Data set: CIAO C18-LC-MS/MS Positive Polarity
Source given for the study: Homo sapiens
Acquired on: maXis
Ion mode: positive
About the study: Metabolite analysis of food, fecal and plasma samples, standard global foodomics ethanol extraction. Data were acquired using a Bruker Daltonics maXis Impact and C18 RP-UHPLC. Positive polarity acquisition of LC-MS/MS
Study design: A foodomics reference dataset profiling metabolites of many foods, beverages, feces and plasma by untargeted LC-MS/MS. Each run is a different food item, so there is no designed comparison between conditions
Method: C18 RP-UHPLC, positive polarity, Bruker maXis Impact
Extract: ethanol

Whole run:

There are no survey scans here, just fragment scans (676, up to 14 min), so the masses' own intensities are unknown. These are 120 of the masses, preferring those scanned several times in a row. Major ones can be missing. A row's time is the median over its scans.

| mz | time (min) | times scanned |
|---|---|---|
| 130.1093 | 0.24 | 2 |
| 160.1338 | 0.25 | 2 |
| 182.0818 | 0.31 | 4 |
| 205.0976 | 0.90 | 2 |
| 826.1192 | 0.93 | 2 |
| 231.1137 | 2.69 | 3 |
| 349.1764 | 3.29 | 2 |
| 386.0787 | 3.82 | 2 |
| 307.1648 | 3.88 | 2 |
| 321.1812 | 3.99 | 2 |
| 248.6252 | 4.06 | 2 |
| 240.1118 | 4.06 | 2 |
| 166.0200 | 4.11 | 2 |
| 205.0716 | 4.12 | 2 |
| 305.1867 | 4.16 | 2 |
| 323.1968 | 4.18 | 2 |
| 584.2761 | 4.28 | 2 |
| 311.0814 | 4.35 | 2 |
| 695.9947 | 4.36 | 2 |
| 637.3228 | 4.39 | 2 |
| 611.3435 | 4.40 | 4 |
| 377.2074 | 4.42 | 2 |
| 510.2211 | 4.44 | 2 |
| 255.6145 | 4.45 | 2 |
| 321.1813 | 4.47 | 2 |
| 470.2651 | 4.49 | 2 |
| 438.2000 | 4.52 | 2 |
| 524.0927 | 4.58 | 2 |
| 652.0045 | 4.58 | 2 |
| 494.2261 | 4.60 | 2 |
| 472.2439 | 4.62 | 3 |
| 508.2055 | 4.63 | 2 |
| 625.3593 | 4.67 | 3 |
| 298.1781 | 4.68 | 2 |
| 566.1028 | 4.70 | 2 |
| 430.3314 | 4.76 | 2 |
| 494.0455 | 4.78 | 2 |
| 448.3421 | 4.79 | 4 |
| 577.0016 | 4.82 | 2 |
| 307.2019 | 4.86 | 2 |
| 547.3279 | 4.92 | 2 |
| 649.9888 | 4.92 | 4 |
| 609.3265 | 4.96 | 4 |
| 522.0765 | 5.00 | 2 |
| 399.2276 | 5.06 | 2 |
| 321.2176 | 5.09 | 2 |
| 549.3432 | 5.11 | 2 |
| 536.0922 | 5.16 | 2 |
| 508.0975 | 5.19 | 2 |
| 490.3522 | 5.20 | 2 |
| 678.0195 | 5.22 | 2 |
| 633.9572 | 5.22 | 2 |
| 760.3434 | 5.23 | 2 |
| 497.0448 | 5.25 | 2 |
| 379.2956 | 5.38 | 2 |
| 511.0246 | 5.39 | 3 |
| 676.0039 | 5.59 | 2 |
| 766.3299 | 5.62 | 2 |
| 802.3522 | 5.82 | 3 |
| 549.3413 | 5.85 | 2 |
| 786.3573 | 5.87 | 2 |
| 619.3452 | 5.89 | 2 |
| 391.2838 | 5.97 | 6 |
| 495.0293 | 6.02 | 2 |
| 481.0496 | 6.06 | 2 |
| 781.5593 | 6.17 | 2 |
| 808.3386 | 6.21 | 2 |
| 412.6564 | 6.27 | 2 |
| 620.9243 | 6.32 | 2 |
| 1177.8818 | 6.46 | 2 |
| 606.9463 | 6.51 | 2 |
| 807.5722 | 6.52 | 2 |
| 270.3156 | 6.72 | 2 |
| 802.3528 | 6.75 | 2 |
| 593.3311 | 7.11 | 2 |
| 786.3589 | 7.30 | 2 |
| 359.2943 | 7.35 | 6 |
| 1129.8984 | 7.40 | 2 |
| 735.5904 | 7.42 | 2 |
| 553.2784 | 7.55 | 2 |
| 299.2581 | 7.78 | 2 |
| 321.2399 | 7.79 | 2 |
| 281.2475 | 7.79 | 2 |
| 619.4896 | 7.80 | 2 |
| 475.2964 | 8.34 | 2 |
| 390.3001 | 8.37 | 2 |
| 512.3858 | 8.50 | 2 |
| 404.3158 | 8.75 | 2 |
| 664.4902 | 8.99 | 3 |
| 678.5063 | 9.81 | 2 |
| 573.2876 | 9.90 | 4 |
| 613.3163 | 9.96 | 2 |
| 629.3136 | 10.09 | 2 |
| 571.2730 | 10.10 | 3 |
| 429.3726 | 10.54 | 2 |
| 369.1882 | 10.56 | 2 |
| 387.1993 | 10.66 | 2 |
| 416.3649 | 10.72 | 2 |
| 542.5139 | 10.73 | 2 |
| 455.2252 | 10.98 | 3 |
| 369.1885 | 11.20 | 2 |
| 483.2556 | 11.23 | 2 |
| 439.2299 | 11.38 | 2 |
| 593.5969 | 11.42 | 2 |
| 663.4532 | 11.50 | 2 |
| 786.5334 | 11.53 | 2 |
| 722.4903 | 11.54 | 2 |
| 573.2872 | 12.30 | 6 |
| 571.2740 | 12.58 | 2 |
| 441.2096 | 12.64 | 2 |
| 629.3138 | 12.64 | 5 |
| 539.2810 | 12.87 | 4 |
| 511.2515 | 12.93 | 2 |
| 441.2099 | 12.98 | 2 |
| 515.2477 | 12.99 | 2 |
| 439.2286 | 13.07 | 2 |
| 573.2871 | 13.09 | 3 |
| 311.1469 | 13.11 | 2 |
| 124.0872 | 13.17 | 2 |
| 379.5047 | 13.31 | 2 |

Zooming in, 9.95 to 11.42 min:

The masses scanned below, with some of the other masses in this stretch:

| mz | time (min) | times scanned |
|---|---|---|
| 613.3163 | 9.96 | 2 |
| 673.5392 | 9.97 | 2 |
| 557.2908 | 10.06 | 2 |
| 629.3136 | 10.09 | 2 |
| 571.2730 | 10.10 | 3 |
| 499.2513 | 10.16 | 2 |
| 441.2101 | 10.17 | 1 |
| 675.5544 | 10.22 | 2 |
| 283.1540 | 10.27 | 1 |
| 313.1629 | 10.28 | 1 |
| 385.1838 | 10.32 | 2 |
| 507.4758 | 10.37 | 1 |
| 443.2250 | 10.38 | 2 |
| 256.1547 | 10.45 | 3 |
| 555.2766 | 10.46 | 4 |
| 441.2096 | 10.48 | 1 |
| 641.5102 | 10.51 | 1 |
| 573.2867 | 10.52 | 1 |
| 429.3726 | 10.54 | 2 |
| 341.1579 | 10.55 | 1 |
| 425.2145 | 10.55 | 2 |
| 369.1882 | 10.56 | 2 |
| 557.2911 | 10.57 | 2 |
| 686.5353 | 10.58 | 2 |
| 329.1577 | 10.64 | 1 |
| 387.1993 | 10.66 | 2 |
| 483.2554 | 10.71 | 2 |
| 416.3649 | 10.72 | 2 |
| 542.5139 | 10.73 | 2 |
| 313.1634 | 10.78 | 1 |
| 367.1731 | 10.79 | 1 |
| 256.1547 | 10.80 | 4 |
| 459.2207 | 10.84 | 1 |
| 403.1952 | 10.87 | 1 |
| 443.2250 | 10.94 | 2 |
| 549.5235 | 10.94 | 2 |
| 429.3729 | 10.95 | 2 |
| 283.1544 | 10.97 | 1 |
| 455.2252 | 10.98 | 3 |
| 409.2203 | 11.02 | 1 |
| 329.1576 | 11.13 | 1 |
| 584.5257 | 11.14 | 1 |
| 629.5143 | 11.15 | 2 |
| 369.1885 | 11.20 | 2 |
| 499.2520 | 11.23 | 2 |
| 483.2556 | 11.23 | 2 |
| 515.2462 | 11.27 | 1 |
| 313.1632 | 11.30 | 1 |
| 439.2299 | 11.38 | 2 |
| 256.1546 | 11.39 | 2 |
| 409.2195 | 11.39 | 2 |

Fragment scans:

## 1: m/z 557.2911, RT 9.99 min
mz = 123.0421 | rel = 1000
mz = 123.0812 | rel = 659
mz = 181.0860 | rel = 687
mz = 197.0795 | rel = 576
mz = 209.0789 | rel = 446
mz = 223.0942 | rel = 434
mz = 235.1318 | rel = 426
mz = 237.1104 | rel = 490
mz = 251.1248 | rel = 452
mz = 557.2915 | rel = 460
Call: Tentative formulas, best first: C26H46NaO11+ 0.11. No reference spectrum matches.

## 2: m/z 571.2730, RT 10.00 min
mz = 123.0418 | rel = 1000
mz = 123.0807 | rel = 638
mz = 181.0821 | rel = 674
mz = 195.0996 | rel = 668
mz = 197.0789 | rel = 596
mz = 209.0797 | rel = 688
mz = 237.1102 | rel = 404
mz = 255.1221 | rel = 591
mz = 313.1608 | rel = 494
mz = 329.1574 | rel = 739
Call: Formula: undetermined. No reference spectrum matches.

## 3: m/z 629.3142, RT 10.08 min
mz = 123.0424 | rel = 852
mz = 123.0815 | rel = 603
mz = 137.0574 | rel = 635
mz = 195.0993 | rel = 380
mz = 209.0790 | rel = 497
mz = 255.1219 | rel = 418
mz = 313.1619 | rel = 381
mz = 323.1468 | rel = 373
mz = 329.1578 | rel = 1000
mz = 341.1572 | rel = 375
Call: Formula: undetermined. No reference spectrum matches.

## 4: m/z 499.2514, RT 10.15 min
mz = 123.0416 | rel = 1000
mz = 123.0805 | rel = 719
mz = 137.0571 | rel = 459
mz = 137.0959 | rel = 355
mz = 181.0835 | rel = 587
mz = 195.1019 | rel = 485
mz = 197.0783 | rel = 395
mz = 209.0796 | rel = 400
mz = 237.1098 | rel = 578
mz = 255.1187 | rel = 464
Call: Best ion formula, uncertain: C23H40NaO10+.
Assigned peaks: 255.1187 C20H15+; 237.1098 C11H18NaO4+; 195.1019 C11H15O3+; 181.0835 C8H14NaO3+; 137.0959 C9H13O+

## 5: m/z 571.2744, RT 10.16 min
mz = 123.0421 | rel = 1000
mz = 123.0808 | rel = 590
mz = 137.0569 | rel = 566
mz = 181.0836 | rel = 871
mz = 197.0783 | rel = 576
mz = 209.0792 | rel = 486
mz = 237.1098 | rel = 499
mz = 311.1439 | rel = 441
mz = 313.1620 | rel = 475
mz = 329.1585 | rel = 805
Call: Formula: undetermined. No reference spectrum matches.

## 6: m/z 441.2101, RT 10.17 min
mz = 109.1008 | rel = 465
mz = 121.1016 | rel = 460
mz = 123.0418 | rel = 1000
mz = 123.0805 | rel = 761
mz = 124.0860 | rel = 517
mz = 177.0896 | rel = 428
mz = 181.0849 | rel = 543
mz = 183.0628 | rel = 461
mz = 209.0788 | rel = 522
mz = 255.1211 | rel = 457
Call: C20H34NaO9+; most likely C20H34O9 as [M+Na]+. No structure assigned. A better scan would help confirm this.
Assigned peaks: 255.1211 C11H20NaO5+; 183.0628 C7H12NaO4+; 177.0896 C9H14NaO2+; 121.1016 C9H13+; 109.1008 C8H13+

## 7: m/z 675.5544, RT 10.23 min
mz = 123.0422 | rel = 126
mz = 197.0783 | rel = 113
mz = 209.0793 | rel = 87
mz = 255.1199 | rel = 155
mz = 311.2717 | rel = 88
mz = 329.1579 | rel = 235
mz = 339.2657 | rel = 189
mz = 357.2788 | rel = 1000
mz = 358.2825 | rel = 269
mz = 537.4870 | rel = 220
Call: C42H75O6+; most likely C42H74O6 as [M+H]+. No structure assigned. A better scan would help confirm this.
Assigned peaks: 537.4870 C34H65O4+; 357.2788 C24H37O2+; 311.2717 C23H35+
Candidates for C42H74O6 [M+H]+, with the chance of each: 0.07 CCCCCCC(O)CCCCCCCCCCC(=O)OC1CCC2(C)C(CCC3C2CC(O)C2(C)C(C(C)CCC(=O)O)CCC32)C1 (in silico); 0.05 CCCCCCC(O)CCCCCCCCCCC(=O)OC1CCC2(C)C(C1)CC(O)C1C2CCC2(C)C(C(C)CCC(=O)O)CCC12 (in silico); 0.88 something else

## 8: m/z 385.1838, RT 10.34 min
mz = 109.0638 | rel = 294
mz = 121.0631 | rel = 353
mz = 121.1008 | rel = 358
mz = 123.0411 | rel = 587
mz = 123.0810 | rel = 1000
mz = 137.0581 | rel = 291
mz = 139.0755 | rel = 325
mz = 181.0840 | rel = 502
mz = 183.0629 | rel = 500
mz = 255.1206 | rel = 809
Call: Tentative formulas, best first: C17H30NaO8+ 0.12. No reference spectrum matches.

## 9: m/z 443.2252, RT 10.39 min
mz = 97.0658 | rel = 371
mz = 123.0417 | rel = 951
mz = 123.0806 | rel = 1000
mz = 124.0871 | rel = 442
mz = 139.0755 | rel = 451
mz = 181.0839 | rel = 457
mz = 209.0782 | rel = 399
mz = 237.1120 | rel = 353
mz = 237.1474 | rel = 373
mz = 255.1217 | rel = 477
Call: Best ion formula, uncertain: C20H36NaO9+. A better scan would help confirm this.
Assigned peaks: 181.0839 C8H14NaO3+; 139.0755 C8H11O2+; 97.0658 C6H9O+

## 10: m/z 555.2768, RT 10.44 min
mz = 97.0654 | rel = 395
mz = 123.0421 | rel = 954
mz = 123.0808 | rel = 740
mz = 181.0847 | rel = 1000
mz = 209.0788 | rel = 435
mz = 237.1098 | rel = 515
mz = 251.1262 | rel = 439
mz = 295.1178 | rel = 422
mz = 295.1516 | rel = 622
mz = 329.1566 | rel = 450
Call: Tentative formulas, best first: C26H44NaO11+ 0.11. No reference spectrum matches.

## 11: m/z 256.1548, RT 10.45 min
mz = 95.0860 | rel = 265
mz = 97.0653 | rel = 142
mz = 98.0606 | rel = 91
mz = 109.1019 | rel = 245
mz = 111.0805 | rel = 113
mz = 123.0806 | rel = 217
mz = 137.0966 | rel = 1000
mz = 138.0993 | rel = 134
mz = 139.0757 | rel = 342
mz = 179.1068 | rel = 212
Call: Composition C13H22NO4+; not identified further.
Assigned peaks: 179.1068 C11H15O2+ (C2H7NO2 lost); 139.0757 C8H11O2+; 137.0966 C9H13O+; 111.0805 C7H11O+; 109.1019 C8H13+; 98.0606 C5H8NO+; 97.0653 C6H9O+; 95.0860 C7H11+

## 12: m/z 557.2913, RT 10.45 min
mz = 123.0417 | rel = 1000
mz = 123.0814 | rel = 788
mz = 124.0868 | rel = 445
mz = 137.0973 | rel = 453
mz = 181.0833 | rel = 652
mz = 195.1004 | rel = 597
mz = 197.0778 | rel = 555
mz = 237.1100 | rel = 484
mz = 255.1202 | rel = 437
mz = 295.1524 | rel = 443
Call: Fragments with one fitting formula: 137.0973 C9H13O+. Tentative formulas, best first: C26H46NaO11+ 0.12. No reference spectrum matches.

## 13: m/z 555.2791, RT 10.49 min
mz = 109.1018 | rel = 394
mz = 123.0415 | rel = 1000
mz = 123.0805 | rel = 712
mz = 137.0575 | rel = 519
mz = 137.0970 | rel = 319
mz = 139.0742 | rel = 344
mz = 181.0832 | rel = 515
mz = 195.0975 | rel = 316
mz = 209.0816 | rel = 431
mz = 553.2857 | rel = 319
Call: Fragments with one fitting formula: 137.0970 C9H13O+, 109.1018 C8H13+. Formula: undetermined. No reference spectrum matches.

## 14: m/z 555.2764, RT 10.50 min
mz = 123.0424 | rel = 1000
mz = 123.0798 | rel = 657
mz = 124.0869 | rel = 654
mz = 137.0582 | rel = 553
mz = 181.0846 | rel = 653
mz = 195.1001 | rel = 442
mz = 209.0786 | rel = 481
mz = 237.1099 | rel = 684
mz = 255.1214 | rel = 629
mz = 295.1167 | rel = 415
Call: Formula: undetermined. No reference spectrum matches.

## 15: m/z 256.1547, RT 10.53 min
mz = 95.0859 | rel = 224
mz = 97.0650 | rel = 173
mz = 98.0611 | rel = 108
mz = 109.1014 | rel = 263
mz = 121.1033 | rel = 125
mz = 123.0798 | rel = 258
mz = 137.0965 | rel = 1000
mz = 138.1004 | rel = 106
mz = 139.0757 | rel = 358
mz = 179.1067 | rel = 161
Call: Composition C13H22NO4+; not identified further.
Assigned peaks: 179.1067 C11H15O2+ (C2H7NO2 lost); 139.0757 C8H11O2+; 137.0965 C9H13O+; 109.1014 C8H13+; 98.0611 C5H8NO+; 97.0650 C6H9O+; 95.0859 C7H11+

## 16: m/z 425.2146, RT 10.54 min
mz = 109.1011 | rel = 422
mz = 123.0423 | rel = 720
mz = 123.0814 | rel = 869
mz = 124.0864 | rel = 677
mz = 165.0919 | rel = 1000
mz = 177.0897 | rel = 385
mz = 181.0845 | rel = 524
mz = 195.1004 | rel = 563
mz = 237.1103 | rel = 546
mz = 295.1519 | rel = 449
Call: C20H34NaO8+; most likely C20H34O8 as [M+Na]+. No structure assigned. A better scan would help confirm this.
Assigned peaks: 295.1519 C14H24NaO5+; 237.1103 C11H18NaO4+; 181.0845 C8H14NaO3+; 177.0897 C9H14NaO2+; 165.0919 C10H13O2+; 109.1011 C8H13+

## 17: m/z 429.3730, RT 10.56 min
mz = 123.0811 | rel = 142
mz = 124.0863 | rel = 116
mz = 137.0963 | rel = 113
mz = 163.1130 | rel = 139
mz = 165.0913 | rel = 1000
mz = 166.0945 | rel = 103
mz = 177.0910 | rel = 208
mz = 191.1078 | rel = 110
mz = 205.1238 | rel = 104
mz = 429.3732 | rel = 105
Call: Best ion formula, uncertain: C29H49O2+.
Assigned peaks: 429.3732 C29H49O2+ precursor; 205.1238 C13H17O2+; 191.1078 C12H15O2+; 177.0910 C11H13O2+; 165.0913 C10H13O2+; 163.1130 C11H15O+; 137.0963 C9H13O+
Candidates, with the chance of each: 0.24 C=C(C)CCCC(C)CCCC(C)CCCC1(C)CCc2c(C)c(O)c(C)c(C)c2O1 as [M+H]+; 0.08 Tocopherylquinone, CC1=C(C)C(=O)C(CCC(C)(O)CCCC(C)CCCC(C)CCCC(C)C)=C(C)C1=O as [M+H-H2O]+; 0.04 C=C(C)C(CCC(C)CCCC(C)C)CCC1(C)CCc2c(C)c(O)c(C)c(C)c2O1 as [M+H]+; 0.64 something else

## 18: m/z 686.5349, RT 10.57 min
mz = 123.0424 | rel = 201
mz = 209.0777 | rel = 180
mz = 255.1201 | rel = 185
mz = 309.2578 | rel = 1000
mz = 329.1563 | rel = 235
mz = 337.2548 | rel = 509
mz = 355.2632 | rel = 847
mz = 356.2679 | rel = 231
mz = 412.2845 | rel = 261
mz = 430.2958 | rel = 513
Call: C42H72NO6+; most likely C42H71NO6 as [M+H]+. No structure assigned. Likely class: Steroids and steroid derivatives.
Assigned peaks: 430.2958 C26H40NO4+; 412.2845 C26H38NO3+; 355.2632 C24H35O2+; 337.2548 C24H33O+; 329.1563 C23H21O2+; 309.2578 C23H33+
Candidates for C42H71NO6 [M+H]+, with the chance of each: 0.22 CCCCCCCCCCCCCCCC(=O)OC1CCC2(C)C(CCC3C2CC(=O)C2(C)C(C(C)CCC(=O)NCC(=O)O)CCC32)C1 (in silico); 0.78 something else

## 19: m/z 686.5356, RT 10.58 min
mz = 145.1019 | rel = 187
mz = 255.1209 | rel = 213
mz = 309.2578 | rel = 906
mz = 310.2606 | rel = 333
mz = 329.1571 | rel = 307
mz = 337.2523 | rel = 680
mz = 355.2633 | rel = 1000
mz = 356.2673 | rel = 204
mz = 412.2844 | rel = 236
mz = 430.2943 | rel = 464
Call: C42H72NO6+; most likely C42H71NO6 as [M+H]+. No structure assigned. Likely class: Steroids and steroid derivatives.
Assigned peaks: 430.2943 C26H40NO4+; 412.2844 C26H38NO3+; 355.2633 C24H35O2+; 337.2523 C24H33O+; 309.2578 C23H33+; 145.1019 C11H13+
Candidates for C42H71NO6 [M+H]+, with the chance of each: 0.22 CCCCCCCCCCCCCCCC(=O)OC1CCC2(C)C(CCC3C2CC(=O)C2(C)C(C(C)CCC(=O)NCC(=O)O)CCC32)C1 (in silico); 0.78 something else

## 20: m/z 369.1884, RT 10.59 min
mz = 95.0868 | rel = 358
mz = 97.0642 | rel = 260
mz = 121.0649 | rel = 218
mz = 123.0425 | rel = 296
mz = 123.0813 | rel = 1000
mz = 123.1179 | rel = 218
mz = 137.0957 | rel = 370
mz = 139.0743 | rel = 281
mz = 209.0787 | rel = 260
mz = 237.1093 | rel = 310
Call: Best ion formula, uncertain: C17H30NaO7+. A better scan would help confirm this.
Assigned peaks: 237.1093 C11H18NaO4+; 139.0743 C6H12NaO2+; 137.0957 C9H13O+; 123.1179 C9H15+; 121.0649 C8H9O+; 97.0642 C6H9O+; 95.0868 C7H11+

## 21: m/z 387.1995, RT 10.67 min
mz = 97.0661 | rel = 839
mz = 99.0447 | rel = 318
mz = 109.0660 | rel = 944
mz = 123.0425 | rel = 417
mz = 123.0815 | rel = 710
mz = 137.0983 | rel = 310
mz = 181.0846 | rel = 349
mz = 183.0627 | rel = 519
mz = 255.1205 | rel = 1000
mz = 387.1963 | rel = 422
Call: Best ion formula, uncertain: C17H32NaO8+. A better scan would help confirm this.
Assigned peaks: 387.1963 C17H32NaO8+ precursor; 255.1205 C11H20NaO5+; 183.0627 C7H12NaO4+; 181.0846 C8H14NaO3+; 109.0660 C7H9O+; 99.0447 C5H7O2+; 97.0661 C6H9O+

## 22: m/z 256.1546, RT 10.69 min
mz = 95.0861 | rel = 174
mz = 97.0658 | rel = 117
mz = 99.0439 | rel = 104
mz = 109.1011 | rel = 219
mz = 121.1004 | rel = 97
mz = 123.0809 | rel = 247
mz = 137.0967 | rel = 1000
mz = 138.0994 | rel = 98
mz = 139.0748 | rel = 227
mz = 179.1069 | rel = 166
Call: Composition C13H22NO4+; not identified further.
Assigned peaks: 179.1069 C11H15O2+ (C2H7NO2 lost); 139.0748 C8H11O2+; 137.0967 C9H13O+; 121.1004 C9H13+; 109.1011 C8H13+; 99.0439 C5H7O2+; 97.0658 C6H9O+; 95.0861 C7H11+

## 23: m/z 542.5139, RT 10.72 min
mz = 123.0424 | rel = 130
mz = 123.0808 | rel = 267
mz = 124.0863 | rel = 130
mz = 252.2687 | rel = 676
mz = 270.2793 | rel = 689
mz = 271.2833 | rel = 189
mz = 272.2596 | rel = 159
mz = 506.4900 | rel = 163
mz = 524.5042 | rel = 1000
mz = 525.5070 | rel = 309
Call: C33H68NO4+; most likely C33H67NO4 as [M+H]+. No structure assigned.
Assigned peaks: 524.5042 C33H66NO3+ (H2O lost); 272.2596 C16H34NO2+; 270.2793 C17H36NO+; 252.2687 C17H34N+

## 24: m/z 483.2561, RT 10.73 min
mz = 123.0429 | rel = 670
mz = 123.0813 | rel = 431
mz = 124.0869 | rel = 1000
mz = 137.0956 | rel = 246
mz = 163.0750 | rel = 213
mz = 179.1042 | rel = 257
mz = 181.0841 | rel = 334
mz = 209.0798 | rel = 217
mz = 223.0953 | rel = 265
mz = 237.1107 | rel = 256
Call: Tentative formulas, best first: C23H40NaO9+ 0.16. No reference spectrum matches.

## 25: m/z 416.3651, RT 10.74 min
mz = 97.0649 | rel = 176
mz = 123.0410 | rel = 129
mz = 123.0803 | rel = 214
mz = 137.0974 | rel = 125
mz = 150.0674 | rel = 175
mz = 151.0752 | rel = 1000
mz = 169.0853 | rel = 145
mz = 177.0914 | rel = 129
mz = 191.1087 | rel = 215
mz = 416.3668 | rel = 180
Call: Fragments with one fitting formula: 137.0974 C9H13O+. Formula: undetermined. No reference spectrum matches.

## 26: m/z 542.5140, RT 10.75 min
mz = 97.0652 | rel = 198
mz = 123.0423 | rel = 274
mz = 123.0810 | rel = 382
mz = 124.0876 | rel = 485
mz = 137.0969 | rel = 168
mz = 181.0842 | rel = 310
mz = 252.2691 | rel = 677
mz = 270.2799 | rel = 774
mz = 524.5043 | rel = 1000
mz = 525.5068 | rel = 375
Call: C33H68NO4+; most likely C33H67NO4 as [M+H]+. No structure assigned.
Assigned peaks: 524.5043 C33H66NO3+ (H2O lost); 270.2799 C17H36NO+; 252.2691 C17H34N+; 137.0969 C9H13O+; 97.0652 C6H9O+

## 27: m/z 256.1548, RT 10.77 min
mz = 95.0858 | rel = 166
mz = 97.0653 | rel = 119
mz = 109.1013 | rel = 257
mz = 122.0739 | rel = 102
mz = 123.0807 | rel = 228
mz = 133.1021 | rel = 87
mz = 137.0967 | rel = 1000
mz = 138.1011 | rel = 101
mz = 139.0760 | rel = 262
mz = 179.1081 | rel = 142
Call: Composition C13H22NO4+; not identified further.
Assigned peaks: 179.1081 C11H15O2+ (C2H7NO2 lost); 139.0760 C8H11O2+; 137.0967 C9H13O+; 133.1021 C10H13+; 109.1013 C8H13+; 97.0653 C6H9O+; 95.0858 C7H11+

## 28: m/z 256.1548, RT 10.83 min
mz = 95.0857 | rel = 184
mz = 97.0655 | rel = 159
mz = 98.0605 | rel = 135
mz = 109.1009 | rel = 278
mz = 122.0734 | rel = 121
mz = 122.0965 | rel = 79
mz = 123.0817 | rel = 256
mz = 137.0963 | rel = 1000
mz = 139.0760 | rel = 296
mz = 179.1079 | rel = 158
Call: Composition C13H22NO4+; not identified further.
Assigned peaks: 179.1079 C11H15O2+ (C2H7NO2 lost); 139.0760 C8H11O2+; 137.0963 C9H13O+; 122.0965 C8H12N+; 109.1009 C8H13+; 98.0605 C5H8NO+; 97.0655 C6H9O+; 95.0857 C7H11+

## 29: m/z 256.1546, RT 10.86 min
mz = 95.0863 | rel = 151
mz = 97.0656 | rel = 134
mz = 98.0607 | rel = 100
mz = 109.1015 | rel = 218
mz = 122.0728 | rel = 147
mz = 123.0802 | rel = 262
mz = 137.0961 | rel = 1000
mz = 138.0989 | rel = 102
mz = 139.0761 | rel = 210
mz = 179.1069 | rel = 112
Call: Composition C13H22NO4+; not identified further.
Assigned peaks: 179.1069 C11H15O2+ (C2H7NO2 lost); 139.0761 C8H11O2+; 137.0961 C9H13O+; 109.1015 C8H13+; 98.0607 C5H8NO+; 97.0656 C6H9O+; 95.0863 C7H11+

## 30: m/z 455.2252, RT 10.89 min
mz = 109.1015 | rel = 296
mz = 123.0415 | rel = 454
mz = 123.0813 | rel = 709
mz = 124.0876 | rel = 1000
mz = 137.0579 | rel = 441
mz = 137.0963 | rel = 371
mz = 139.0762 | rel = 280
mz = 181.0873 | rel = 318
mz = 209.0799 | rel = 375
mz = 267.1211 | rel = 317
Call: Fragments with one fitting formula: 109.1015 C8H13+. Tentative formulas, best first: C21H36NaO9+ 0.15. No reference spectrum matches.

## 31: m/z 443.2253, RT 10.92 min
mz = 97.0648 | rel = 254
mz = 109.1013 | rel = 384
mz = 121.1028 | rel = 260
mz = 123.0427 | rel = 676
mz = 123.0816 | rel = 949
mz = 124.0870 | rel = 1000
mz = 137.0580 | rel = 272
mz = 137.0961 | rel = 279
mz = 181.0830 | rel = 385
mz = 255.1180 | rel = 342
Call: Best ion formula, uncertain: C20H36NaO9+. A better scan would help confirm this.
Assigned peaks: 181.0830 C8H14NaO3+; 137.0961 C9H13O+; 109.1013 C8H13+; 97.0648 C6H9O+

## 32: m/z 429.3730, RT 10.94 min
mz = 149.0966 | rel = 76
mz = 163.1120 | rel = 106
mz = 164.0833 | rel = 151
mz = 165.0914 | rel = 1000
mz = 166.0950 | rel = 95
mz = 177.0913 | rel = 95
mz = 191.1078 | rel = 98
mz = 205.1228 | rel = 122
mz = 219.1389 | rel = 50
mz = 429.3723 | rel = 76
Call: C29H49O2+; most likely C29H48O2 as [M+H]+. No structure assigned.
Assigned peaks: 429.3723 C29H49O2+ precursor; 219.1389 C14H19O2+; 205.1228 C13H17O2+; 191.1078 C12H15O2+; 177.0913 C11H13O2+; 165.0914 C10H13O2+; 163.1120 C11H15O+; 149.0966 C10H13O+

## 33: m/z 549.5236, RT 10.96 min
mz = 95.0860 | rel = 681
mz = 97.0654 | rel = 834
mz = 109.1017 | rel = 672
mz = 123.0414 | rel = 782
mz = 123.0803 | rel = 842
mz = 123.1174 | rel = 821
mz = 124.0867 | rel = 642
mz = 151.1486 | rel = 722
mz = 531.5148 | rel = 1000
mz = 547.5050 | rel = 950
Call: Neutral losses: H2O to 531.5148. Fragments with one fitting formula: 151.1486 C11H19+, 123.1174 C9H15+, 109.1017 C8H13+, 95.0860 C7H11+. Formula: undetermined. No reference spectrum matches.

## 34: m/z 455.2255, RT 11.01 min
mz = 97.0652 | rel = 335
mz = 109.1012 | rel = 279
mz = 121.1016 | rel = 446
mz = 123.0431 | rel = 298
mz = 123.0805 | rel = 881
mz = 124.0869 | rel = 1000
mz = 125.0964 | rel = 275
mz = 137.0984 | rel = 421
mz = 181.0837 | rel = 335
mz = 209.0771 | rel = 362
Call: Fragments with one fitting formula: 121.1016 C9H13+, 109.1012 C8H13+. Formula: undetermined. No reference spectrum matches.

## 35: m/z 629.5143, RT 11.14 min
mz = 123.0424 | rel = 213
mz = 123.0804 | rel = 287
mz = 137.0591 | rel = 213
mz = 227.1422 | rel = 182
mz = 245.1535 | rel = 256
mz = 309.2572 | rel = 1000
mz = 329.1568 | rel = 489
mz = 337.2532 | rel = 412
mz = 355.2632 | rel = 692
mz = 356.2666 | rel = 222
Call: C40H69O5+; most likely C40H68O5 as [M+H]+. No structure assigned.
Assigned peaks: 355.2632 C24H35O2+; 337.2532 C24H33O+; 309.2572 C23H33+; 245.1535 C16H21O2+; 227.1422 C16H19O+
Candidates for C40H68O5 [M+H]+, with the chance of each: 0.17 CCCCCCCCCCCCCCCC(=O)OC1CCC2(C)C(CCC3C2CC(=O)C2(C)C(C(C)CCC(=O)O)CCC32)C1 (in silico); 0.83 something else

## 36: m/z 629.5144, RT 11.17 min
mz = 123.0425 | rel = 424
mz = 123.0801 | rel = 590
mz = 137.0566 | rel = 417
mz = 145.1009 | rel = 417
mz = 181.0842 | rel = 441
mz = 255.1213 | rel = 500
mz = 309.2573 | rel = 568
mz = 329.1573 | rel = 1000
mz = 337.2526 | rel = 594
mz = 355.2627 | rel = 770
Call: Formula: undetermined. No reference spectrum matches.

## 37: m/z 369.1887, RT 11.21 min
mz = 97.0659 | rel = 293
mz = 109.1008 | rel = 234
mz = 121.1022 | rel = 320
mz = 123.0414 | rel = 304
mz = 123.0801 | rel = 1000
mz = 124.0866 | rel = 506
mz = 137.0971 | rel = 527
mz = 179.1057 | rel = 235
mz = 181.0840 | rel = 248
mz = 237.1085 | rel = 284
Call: Best ion formula, uncertain: C17H30NaO7+. This ion alone may not settle the call.
Assigned peaks: 237.1085 C11H18NaO4+; 181.0840 C8H14NaO3+; 137.0971 C9H13O+; 121.1022 C9H13+; 109.1008 C8H13+; 97.0659 C6H9O+

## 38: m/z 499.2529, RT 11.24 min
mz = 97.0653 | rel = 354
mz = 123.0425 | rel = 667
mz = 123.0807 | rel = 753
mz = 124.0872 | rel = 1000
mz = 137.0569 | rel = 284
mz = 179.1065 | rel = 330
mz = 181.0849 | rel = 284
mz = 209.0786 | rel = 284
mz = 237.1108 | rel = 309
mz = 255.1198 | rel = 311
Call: Best ion formula, uncertain: C23H40NaO10+.
Assigned peaks: 255.1198 C11H20NaO5+; 179.1065 C11H15O2+; 97.0653 C6H9O+

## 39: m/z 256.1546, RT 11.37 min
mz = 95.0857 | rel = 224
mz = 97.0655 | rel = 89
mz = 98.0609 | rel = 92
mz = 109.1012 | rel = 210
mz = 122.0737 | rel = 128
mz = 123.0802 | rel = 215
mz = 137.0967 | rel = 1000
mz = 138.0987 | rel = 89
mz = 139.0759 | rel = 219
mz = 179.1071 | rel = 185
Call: Composition C13H22NO4+; not identified further.
Assigned peaks: 179.1071 C11H15O2+ (C2H7NO2 lost); 139.0759 C8H11O2+; 137.0967 C9H13O+; 109.1012 C8H13+; 98.0609 C5H8NO+; 97.0655 C6H9O+; 95.0857 C7H11+

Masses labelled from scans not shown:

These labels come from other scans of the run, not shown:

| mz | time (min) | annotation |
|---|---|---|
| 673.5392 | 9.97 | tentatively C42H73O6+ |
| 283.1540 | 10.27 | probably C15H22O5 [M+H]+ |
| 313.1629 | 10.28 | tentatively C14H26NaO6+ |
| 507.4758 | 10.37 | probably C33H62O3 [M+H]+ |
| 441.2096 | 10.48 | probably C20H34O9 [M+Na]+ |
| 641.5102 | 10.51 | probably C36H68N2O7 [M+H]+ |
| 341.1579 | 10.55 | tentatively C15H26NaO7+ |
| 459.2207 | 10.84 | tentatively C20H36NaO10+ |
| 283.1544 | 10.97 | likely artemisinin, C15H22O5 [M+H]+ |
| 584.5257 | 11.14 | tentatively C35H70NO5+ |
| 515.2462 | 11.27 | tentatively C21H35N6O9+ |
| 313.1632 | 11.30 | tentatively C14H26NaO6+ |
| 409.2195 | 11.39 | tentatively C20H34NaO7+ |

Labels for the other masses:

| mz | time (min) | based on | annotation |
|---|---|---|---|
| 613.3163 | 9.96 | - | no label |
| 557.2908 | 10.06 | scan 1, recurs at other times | no label (perhaps background, or a peak's tail) |
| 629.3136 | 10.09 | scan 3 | no label |
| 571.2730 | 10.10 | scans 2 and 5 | no label |
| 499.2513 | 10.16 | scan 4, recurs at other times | tentatively C23H40NaO10+ (perhaps background, or a peak's tail) |
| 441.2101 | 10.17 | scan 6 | probably C20H34O9 [M+Na]+ |
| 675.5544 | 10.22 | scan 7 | probably C42H74O6 [M+H]+ |
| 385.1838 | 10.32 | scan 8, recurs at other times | no label (perhaps background, or a peak's tail) |
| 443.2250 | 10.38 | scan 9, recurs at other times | tentatively C20H36NaO9+ (perhaps background, or a peak's tail) |
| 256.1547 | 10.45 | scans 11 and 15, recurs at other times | C13H22NO4+ (perhaps background, or a peak's tail) |
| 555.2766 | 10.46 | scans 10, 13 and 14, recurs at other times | no label (perhaps background, or a peak's tail) |
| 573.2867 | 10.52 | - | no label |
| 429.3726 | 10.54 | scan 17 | tentatively C29H49O2+ |
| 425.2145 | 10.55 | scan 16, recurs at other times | probably C20H34O8 [M+Na]+ (perhaps background, or a peak's tail) |
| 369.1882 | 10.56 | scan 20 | tentatively C17H30NaO7+ |
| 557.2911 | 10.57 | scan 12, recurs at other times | no label (perhaps background, or a peak's tail) |
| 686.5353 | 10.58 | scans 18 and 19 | probably C42H71NO6 [M+H]+ |
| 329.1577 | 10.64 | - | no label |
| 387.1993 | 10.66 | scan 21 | tentatively C17H32NaO8+ |
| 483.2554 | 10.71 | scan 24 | no label |
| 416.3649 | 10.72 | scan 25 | no label |
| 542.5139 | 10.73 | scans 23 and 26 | probably C33H67NO4 [M+H]+ |
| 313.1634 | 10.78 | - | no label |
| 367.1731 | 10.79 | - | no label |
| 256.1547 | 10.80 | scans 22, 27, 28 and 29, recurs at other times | C13H22NO4+ (perhaps background, or a peak's tail) |
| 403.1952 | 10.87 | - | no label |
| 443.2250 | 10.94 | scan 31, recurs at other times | tentatively C20H36NaO9+ (perhaps background, or a peak's tail) |
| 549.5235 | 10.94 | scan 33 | no label |
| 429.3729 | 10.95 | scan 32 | probably C29H48O2 [M+H]+ |
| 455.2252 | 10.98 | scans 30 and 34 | no label |
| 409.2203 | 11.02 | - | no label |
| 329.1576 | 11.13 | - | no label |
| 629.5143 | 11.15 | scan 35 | probably C40H68O5 [M+H]+ |
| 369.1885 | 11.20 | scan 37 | tentatively C17H30NaO7+ |
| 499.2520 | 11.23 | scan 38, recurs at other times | tentatively C23H40NaO10+ (perhaps background, or a peak's tail) |
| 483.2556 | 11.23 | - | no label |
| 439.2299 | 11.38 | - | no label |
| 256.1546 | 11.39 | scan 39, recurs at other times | C13H22NO4+ (perhaps background, or a peak's tail) |